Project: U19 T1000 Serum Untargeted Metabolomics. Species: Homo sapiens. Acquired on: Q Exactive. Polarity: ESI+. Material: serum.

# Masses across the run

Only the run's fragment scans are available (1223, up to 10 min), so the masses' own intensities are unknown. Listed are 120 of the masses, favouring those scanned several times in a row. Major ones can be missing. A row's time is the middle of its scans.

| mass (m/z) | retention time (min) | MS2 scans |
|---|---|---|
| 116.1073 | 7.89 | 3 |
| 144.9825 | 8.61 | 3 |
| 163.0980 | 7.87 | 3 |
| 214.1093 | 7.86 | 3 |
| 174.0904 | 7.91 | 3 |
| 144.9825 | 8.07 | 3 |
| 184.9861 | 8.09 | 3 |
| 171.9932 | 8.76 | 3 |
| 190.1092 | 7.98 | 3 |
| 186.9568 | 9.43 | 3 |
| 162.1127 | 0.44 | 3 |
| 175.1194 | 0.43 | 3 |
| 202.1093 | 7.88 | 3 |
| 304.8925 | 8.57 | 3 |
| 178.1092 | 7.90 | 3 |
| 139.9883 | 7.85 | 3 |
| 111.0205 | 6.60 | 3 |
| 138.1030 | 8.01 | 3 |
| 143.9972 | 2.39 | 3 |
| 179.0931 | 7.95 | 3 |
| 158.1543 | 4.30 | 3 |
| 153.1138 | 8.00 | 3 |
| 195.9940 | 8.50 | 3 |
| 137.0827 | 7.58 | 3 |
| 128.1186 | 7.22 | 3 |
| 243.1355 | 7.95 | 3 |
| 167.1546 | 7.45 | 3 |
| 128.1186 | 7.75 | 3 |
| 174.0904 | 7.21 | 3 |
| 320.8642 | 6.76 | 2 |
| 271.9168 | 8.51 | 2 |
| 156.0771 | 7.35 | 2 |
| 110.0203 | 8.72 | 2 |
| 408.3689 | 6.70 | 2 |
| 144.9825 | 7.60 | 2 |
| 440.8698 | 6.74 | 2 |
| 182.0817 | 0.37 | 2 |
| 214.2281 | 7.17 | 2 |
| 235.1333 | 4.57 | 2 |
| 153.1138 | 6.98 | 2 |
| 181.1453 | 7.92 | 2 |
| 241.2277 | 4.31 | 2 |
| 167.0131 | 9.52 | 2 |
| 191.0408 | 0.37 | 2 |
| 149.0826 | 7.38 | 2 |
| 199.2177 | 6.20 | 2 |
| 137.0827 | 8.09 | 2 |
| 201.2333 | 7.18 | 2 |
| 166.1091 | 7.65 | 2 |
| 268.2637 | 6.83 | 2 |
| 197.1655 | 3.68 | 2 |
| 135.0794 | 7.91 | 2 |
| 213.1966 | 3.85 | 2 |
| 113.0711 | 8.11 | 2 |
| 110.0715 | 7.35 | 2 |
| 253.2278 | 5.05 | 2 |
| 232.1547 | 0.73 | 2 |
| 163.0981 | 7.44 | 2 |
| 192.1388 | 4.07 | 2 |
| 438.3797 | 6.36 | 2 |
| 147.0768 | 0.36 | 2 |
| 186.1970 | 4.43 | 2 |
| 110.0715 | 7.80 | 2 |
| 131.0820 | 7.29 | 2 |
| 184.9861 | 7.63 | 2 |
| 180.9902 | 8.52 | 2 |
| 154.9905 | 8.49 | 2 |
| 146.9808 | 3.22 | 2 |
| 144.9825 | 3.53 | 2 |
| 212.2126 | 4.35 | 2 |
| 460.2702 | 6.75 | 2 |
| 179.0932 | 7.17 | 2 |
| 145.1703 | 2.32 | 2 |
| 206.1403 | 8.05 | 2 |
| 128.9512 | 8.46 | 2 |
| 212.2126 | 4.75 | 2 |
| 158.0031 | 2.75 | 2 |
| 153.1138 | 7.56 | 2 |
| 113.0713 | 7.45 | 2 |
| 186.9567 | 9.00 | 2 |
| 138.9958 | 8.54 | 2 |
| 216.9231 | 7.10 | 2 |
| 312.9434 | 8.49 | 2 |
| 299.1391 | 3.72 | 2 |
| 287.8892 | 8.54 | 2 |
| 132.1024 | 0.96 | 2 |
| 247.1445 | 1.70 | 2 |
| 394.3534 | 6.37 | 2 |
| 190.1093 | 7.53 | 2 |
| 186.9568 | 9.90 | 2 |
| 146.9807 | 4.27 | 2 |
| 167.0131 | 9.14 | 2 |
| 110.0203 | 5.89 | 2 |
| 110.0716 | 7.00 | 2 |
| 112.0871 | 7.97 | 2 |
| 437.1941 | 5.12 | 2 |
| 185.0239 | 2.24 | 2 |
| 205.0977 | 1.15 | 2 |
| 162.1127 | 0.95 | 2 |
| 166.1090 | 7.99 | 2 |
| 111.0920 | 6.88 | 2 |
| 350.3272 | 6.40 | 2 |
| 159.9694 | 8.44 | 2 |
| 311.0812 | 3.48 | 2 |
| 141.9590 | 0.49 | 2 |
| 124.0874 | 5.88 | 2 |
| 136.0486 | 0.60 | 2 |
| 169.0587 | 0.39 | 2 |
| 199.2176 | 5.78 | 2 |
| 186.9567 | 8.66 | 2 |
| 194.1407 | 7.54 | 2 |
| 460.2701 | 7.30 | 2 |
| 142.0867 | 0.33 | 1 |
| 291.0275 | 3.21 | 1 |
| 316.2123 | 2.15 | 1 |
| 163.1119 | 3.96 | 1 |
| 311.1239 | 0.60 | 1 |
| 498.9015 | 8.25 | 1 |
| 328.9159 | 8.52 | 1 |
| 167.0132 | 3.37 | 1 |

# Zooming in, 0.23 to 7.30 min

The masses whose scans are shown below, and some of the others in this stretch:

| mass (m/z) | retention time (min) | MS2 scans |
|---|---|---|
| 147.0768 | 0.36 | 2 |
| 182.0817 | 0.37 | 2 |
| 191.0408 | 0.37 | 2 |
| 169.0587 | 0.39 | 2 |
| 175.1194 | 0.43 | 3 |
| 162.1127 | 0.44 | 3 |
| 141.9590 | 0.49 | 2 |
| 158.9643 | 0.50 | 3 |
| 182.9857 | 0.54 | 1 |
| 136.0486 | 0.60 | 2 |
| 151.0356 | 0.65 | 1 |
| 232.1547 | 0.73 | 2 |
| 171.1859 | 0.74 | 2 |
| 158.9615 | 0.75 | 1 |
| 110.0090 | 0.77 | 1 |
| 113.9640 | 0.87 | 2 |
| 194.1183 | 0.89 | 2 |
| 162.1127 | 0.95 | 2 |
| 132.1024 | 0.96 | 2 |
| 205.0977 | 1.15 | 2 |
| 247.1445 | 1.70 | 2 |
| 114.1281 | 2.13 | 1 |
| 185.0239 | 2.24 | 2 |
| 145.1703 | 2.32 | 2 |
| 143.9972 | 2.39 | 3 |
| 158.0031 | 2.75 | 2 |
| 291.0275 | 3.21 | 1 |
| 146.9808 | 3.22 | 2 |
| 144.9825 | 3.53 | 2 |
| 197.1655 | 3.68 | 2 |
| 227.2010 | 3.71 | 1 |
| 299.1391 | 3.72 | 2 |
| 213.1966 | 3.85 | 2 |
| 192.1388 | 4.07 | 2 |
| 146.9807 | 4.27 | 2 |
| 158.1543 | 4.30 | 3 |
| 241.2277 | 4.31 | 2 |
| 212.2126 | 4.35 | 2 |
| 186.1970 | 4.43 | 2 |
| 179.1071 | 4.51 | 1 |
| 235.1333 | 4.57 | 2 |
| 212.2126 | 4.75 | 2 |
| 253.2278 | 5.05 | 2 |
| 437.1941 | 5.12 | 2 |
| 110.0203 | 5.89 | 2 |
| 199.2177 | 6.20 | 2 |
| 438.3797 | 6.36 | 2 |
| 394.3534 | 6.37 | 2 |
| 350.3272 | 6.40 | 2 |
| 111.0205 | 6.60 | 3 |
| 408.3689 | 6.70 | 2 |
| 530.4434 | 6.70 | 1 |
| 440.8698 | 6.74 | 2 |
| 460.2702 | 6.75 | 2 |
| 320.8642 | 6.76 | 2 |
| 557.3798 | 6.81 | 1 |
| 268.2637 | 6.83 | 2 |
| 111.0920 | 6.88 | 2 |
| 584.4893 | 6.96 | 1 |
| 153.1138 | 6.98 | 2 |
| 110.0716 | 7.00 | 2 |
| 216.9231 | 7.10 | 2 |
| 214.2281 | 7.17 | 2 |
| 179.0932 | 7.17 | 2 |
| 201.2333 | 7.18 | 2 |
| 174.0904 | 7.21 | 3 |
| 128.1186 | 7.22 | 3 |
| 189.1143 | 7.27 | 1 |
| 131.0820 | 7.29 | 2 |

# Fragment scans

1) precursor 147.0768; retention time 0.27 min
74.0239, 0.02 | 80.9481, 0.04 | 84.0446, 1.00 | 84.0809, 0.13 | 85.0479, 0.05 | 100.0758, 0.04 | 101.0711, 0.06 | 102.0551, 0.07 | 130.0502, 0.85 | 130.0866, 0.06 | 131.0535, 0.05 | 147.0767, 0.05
Neutral formula C5H10N2O3 ([M+H]+); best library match Glutamine, SMILES C(N)(CCC(=N)O)C(=O)O. Compound class: Organic acids and derivatives > Carboxylic acids and derivatives.
Annotated peaks:
- 84.0446 = C4H6NO+ (CH5NO2 lost)
- 101.0711 = C4H9N2O+ (CH2O2 lost)
- 102.0551 = C4H8NO2+ (CH3NO lost)
- 130.0502 = C5H8NO3+ (NH3 lost)
- 147.0767 = precursor

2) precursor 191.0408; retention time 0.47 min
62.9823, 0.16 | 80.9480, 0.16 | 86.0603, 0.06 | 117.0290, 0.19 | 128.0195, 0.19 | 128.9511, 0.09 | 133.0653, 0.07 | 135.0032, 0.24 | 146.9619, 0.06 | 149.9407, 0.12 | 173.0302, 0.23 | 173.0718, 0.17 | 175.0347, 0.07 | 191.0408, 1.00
This mass peaks at the same time as that of scan 1, and the two masses fit one molecule, C5H10N2O3, as [M+H]+ there and [M+2Na-H]+ here. Going by this scan only: Precursor loses H2O to 173.0302. No formula scored well. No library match.

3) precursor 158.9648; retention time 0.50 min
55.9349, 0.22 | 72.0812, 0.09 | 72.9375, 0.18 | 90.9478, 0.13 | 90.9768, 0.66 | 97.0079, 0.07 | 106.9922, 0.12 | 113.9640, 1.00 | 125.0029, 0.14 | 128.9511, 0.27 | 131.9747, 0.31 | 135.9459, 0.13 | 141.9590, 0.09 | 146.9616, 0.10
Likely salt cluster ion. Estimated probability 0.80.

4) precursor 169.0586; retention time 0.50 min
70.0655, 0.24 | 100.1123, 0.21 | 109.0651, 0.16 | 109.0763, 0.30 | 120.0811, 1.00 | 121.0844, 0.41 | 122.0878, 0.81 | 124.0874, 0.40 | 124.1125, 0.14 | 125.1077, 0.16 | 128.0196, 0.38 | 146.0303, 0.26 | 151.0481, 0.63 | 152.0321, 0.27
This mass peaks at the same time as that of scan 1, and together they fit one molecule, C5H10N2O3, as [M+H]+ there and [M+Na]+ here. So this ion is probably C5H10N2NaO3+.

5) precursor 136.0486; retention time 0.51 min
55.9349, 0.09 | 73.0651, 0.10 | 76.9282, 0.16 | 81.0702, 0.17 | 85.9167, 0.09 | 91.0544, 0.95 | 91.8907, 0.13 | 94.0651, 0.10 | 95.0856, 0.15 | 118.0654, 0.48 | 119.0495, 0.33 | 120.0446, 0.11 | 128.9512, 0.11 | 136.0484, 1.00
Low-mass fragments fit 81.0702 C6H9+, 73.0651 C4H9O+. No formula scored well. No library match.

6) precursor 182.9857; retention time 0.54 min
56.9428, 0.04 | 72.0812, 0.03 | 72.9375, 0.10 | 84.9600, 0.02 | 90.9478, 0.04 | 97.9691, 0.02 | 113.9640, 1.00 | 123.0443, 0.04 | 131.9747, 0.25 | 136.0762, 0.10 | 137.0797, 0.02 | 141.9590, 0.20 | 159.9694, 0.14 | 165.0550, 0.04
Likely inorganic or metal-containing ion. Estimated probability 0.80.

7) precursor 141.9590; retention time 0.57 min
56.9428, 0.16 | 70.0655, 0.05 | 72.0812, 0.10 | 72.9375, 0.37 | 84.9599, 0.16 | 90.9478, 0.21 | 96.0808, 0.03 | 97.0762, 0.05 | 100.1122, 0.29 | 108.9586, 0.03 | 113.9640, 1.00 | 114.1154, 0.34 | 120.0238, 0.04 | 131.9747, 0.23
Likely inorganic or metal-containing ion. Estimated probability 0.80.

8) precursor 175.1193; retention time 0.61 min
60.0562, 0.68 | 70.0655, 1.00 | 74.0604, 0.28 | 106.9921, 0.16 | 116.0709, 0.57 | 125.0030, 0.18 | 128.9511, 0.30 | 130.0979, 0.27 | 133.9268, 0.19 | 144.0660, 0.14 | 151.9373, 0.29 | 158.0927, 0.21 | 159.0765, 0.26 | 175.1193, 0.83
[M+H]+ of C6H14N4O2, probably Arginine, NC(N)=NCCCC(N)C(=O)O. Estimated probability 0.82. Class: Carboxylic acids and derivatives.
Annotated peaks:
- 70.0655 = C4H8N+ (C2H7N3O2 lost)
- 74.0604 = C3H8NO+ (C3H7N3O lost)
- 116.0709 = C5H10NO2+ (piece *CCCC(N)C(=O)O)
- 130.0979 = C5H12N3O+ (CH3NO lost)
- 158.0927 = C6H12N3O2+ (NH3 lost)
- 175.1193 = precursor
Candidates for C6H14N4O2 [M+H]+, with the chance of each:
- 0.82 Arginine, NC(N)=NCCCC(N)C(=O)O
- 0.18 none of these

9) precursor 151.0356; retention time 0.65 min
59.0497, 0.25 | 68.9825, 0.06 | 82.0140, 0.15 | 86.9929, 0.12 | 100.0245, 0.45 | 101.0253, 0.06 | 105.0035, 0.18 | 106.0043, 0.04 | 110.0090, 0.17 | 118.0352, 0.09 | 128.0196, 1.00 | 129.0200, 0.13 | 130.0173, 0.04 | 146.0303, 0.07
Reads as magnesium adduct ion (MgC5H7N2O2+). Estimated probability 0.79.

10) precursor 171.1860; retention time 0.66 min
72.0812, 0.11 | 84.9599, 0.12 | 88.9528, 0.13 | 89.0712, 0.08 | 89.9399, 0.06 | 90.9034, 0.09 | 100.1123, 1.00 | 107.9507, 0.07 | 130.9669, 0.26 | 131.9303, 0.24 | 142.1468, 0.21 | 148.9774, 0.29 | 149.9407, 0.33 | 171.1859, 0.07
Ion C10H23N2+, likely [M+H]+ of C10H22N2; structure open. Much of the strong signal is not assigned to this ion.

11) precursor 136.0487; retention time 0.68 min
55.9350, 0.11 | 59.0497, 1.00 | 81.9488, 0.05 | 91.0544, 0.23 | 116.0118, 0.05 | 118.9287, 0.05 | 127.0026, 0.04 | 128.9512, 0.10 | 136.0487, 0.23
Ion formula probably C4H7N3NaO+. This ion alone may not settle the call. Estimated probability 0.61.
Annotated peaks:
- 59.0497 = C3H7O+ (CN3Na lost)
- 136.0487 = precursor

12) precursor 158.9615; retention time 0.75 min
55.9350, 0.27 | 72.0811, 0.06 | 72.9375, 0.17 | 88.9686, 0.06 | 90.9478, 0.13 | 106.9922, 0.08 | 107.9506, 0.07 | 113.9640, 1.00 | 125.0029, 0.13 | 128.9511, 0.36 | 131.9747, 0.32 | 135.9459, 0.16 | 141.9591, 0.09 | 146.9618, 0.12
Likely salt cluster ion. Estimated probability 0.80.

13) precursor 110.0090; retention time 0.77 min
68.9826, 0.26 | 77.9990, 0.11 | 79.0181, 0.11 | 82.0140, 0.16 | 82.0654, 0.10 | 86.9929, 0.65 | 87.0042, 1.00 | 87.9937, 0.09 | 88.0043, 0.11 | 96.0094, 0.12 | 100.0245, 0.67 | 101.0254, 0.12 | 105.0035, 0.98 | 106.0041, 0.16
Reads as magnesium adduct ion (MgC3H4NO2+). Estimated probability 0.96.

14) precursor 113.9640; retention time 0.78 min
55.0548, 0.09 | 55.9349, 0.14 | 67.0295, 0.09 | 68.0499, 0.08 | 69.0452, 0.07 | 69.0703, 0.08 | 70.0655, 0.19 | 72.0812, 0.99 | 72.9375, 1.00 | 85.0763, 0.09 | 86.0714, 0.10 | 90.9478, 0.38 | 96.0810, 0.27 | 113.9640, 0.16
Reads as iron adduct ion (FeC2H4NO+). This scan alone may not settle the call. Estimated probability 0.95.

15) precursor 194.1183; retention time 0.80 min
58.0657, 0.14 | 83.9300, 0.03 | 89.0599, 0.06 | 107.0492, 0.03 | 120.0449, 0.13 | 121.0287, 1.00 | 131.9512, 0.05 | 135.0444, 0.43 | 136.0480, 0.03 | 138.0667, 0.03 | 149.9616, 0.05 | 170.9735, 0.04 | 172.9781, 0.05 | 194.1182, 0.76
Ion formula probably C11H16NO2+. Estimated probability 0.64.
Annotated peaks:
- 58.0657 = C3H8N+ (C8H8O2 lost)
- 120.0449 = C7H6NO+ (C4H10O lost)
- 121.0287 = C7H5O2+ (C4H11N lost)
- 135.0444 = C8H7O2+ (C3H9N lost)
- 194.1182 = precursor
Candidates for C11H15NO2 [M+H]+, with the chance of each:
- 0.07 3-(dimethylamino)-1-(4-hydroxyphenyl)propan-1-one, CN(C)CCC(=O)c1ccc(O)cc1
- 0.05 3,4-Methylenedioxy-N-methylamphetamine (MDMA), CNC(C)Cc1ccc2c(c1)OCO2
- 0.88 none of these

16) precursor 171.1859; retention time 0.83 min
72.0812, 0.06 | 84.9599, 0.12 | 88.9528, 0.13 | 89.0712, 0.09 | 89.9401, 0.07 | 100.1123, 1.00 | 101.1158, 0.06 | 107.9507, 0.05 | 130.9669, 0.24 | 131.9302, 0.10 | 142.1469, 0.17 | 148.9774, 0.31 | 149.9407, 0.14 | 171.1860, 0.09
Ion C10H23N2+, likely [M+H]+ of C10H22N2; structure open. Estimated probability 0.86.
Annotated peaks:
- 72.0812 = C4H10N+ (C6H13N lost)
- 100.1123 = C6H14N+ (C4H9N lost)
- 171.1860 = precursor
Candidates for C10H22N2 [M+H]+, with the chance of each:
- 0.17 N,N,N',N'-tetraethylethene-1,2-diamine, CCN(C=CN(CC)CC)CC
- 0.83 none of these

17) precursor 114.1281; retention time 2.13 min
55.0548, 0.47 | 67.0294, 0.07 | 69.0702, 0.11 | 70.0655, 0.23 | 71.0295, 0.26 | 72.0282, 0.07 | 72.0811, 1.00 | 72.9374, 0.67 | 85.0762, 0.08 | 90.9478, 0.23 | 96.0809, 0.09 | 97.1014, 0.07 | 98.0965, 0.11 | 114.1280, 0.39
Ion C7H16N+, likely [M+H]+ of C7H15N; structure open. Estimated probability 0.76.
Annotated peaks:
- 55.0548 = C4H7+ (C3H9N lost)
- 69.0702 = C5H9+ (C2H7N lost)
- 70.0655 = C4H8N+ (C3H8 lost)
- 72.0811 = C4H10N+ (C3H6 lost)
- 97.1014 = C7H13+ (NH3 lost)
- 98.0965 = C6H12N+ (CH4 lost)
- 114.1280 = precursor

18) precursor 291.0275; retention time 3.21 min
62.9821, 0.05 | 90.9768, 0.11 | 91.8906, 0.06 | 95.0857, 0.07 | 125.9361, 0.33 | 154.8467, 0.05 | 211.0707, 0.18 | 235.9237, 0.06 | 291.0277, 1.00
Precursor loses SO3 to 211.0707. Low-mass fragments fit 95.0857 C7H11+. No formula scored well. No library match.

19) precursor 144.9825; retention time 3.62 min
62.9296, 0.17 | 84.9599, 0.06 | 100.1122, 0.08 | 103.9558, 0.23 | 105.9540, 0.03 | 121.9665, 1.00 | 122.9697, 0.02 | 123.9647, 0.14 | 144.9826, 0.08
Likely inorganic or metal-containing ion. Estimated probability 0.80.

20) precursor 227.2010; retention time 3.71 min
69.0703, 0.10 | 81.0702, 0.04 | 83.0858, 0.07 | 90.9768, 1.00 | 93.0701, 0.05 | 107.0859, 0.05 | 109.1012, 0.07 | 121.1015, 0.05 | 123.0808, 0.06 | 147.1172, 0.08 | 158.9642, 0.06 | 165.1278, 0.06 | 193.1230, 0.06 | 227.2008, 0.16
The ion is C14H27O2+. Much of the strong signal is not assigned to this ion.

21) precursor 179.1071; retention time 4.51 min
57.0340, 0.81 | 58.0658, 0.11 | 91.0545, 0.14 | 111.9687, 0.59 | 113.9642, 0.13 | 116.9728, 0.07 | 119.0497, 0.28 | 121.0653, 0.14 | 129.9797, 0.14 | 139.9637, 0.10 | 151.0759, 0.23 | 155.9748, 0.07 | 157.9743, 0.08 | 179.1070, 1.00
Ion formula probably C11H15O2+. Estimated probability 0.68.
Annotated peaks:
- 57.0340 = C3H5O+ (C8H10O lost)
- 91.0545 = C7H7+ (C4H8O2 lost)
- 119.0497 = C8H7O+ (C3H8O lost)
- 121.0653 = C8H9O+ (C3H6O lost)
- 151.0759 = C9H11O2+ (C2H4 lost)
- 179.1070 = precursor

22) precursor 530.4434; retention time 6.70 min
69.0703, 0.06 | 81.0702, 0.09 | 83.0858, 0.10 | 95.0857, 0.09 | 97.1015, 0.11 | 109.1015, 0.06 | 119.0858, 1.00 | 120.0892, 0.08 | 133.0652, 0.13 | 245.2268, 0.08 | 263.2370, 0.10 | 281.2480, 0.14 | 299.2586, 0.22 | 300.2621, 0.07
Formula candidates: C30H60NO6+, score 0.62. The first would be C30H56O6 as [M+NH4]+. Under C30H60NO6+: assigned product ions: 299.2586 C18H35O3+, 281.2480 C18H33O2+, 263.2370 C18H31O+, 245.2268 C18H29+, 133.0652 C9H9O+, 119.0858 C9H11+, 109.1015 C8H13+, 97.1015 C7H13+, 95.0857 C7H11+, 83.0858 C6H11+, 81.0702 C6H9+, 69.0703 C5H9+. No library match.

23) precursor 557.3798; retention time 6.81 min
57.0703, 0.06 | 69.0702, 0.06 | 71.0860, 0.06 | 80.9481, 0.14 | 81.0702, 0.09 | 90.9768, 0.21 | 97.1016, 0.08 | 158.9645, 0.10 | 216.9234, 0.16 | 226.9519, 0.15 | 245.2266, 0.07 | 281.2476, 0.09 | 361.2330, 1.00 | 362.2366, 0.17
Low-mass fragments fit 97.1016 C7H13+, 81.0702 C6H9+, 71.0860 C5H11+, 69.0702 C5H9+, 57.0703 C4H9+. No formula scored well. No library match.

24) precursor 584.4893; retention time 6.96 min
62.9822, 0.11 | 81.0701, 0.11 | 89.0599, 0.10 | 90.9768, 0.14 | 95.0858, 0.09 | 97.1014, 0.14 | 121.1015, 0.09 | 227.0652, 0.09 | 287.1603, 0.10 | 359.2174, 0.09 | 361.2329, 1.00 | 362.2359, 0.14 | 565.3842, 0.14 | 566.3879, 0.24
Low-mass fragments fit 121.1015 C9H13+, 97.1014 C7H13+, 95.0858 C7H11+, 89.0599 C4H9O2+, 81.0701 C6H9+. No formula scored well. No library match.

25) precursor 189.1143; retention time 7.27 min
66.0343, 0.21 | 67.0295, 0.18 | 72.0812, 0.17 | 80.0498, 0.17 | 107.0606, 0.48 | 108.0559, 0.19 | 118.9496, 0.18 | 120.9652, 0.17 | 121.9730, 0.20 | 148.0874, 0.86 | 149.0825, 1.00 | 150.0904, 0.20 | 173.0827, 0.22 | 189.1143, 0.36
Ion formula probably C10H13N4+. Estimated probability 0.69.
Annotated peaks:
- 66.0343 = C4H4N+ (C6H9N3 lost)
- 67.0295 = C3H3N2+ (C7H10N2 lost)
- 72.0812 = C4H10N+ (C6H3N3 lost)
- 80.0498 = C5H6N+ (C5H7N3 lost)
- 107.0606 = C6H7N2+ (C4H6N2 lost)
- 108.0559 = C5H6N3+ (C5H7N lost)
- 148.0874 = C8H10N3+ (C2H3N lost)
- 149.0825 = C7H9N4+ (C3H4 lost)
- 173.0827 = C9H9N4+ (CH4 lost)
- 189.1143 = precursor

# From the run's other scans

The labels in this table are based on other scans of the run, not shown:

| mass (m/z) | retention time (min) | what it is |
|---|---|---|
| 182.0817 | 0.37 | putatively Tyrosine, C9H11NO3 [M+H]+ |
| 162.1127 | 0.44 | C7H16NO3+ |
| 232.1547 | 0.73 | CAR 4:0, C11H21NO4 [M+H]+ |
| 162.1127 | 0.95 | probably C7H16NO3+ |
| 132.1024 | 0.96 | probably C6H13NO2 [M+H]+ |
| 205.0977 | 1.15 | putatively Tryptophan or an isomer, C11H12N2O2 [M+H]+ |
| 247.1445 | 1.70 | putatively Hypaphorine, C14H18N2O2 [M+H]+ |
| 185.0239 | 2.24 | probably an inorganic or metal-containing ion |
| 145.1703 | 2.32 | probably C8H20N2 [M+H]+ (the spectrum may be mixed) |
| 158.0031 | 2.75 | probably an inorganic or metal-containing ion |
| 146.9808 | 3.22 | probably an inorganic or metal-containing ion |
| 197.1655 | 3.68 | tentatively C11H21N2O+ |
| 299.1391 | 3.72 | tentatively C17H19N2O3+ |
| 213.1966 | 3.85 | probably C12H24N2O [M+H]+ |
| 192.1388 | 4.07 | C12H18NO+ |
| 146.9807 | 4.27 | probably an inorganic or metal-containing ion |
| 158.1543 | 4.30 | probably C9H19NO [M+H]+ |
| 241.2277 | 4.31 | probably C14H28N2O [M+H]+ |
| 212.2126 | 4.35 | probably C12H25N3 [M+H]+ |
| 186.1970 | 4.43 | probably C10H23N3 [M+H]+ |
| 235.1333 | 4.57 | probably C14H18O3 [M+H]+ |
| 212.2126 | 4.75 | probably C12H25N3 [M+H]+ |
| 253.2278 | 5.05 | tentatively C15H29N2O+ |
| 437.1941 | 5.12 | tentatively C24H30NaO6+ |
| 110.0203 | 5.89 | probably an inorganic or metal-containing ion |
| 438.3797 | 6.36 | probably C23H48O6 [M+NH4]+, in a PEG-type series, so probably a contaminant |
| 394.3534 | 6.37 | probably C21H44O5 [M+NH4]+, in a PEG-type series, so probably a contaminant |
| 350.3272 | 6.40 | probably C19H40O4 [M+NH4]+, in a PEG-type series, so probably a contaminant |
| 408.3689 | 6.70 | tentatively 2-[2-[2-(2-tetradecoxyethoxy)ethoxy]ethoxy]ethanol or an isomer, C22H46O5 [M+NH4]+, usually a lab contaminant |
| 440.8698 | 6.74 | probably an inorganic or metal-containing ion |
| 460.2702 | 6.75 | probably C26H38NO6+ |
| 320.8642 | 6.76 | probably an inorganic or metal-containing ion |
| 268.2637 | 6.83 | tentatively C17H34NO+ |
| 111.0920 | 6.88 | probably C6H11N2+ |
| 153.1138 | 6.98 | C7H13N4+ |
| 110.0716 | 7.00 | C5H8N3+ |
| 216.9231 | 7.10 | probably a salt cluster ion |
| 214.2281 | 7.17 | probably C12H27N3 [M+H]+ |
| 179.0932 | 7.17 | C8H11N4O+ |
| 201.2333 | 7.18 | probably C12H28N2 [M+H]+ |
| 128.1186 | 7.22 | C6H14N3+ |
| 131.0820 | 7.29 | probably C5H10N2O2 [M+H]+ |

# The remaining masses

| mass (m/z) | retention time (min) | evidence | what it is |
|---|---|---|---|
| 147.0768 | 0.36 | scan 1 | putatively Glutamine, C5H10N2O3 [M+H]+ |
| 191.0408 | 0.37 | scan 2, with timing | probably [M+2Na-H]+ of the molecule that gives 147.0768 (putatively Glutamine) |
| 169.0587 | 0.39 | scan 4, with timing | probably [M+Na]+ of the molecule that gives 147.0768 (putatively Glutamine) |
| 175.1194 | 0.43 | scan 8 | likely Arginine, C6H14N4O2 [M+H]+ |
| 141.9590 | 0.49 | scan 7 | probably an inorganic or metal-containing ion |
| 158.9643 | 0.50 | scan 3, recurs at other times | probably a salt cluster ion (perhaps background, or a peak's tail) |
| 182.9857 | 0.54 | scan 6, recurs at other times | probably an inorganic or metal-containing ion (perhaps background, or a peak's tail) |
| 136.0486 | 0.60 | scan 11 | tentatively C4H7N3NaO+ |
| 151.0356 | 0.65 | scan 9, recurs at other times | probably a magnesium adduct ion (perhaps background, or a peak's tail) |
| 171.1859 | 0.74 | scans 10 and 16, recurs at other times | probably C10H22N2 [M+H]+ (the spectrum may be mixed) (perhaps background, or a peak's tail) |
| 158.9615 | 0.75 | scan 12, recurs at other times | probably a salt cluster ion (perhaps background, or a peak's tail) |
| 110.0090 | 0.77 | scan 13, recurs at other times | probably a magnesium adduct ion (perhaps background, or a peak's tail) |
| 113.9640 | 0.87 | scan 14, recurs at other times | probably an iron adduct ion (perhaps background, or a peak's tail) |
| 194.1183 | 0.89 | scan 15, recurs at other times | tentatively C11H16NO2+ (perhaps background, or a peak's tail) |
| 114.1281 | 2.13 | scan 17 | probably C7H15N [M+H]+ |
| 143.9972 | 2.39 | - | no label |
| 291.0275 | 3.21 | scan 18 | no label |
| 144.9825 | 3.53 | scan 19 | probably an inorganic or metal-containing ion |
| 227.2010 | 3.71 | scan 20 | probably C14H27O2+ (the spectrum may be mixed) |
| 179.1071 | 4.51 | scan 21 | tentatively C11H15O2+ |
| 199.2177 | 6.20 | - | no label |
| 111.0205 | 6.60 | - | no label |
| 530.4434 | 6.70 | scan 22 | no label |
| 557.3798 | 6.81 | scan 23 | no label |
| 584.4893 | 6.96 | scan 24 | no label |
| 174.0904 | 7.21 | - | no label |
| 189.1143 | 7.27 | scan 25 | tentatively C10H13N4+ |

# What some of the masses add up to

- At 0.36 min, 3 masses probably come from one molecule, putatively Glutamine (C5H10N2O3): 147.0768 [M+H]+, 169.0587 [M+Na]+ and 191.0408 [M+2Na-H]+.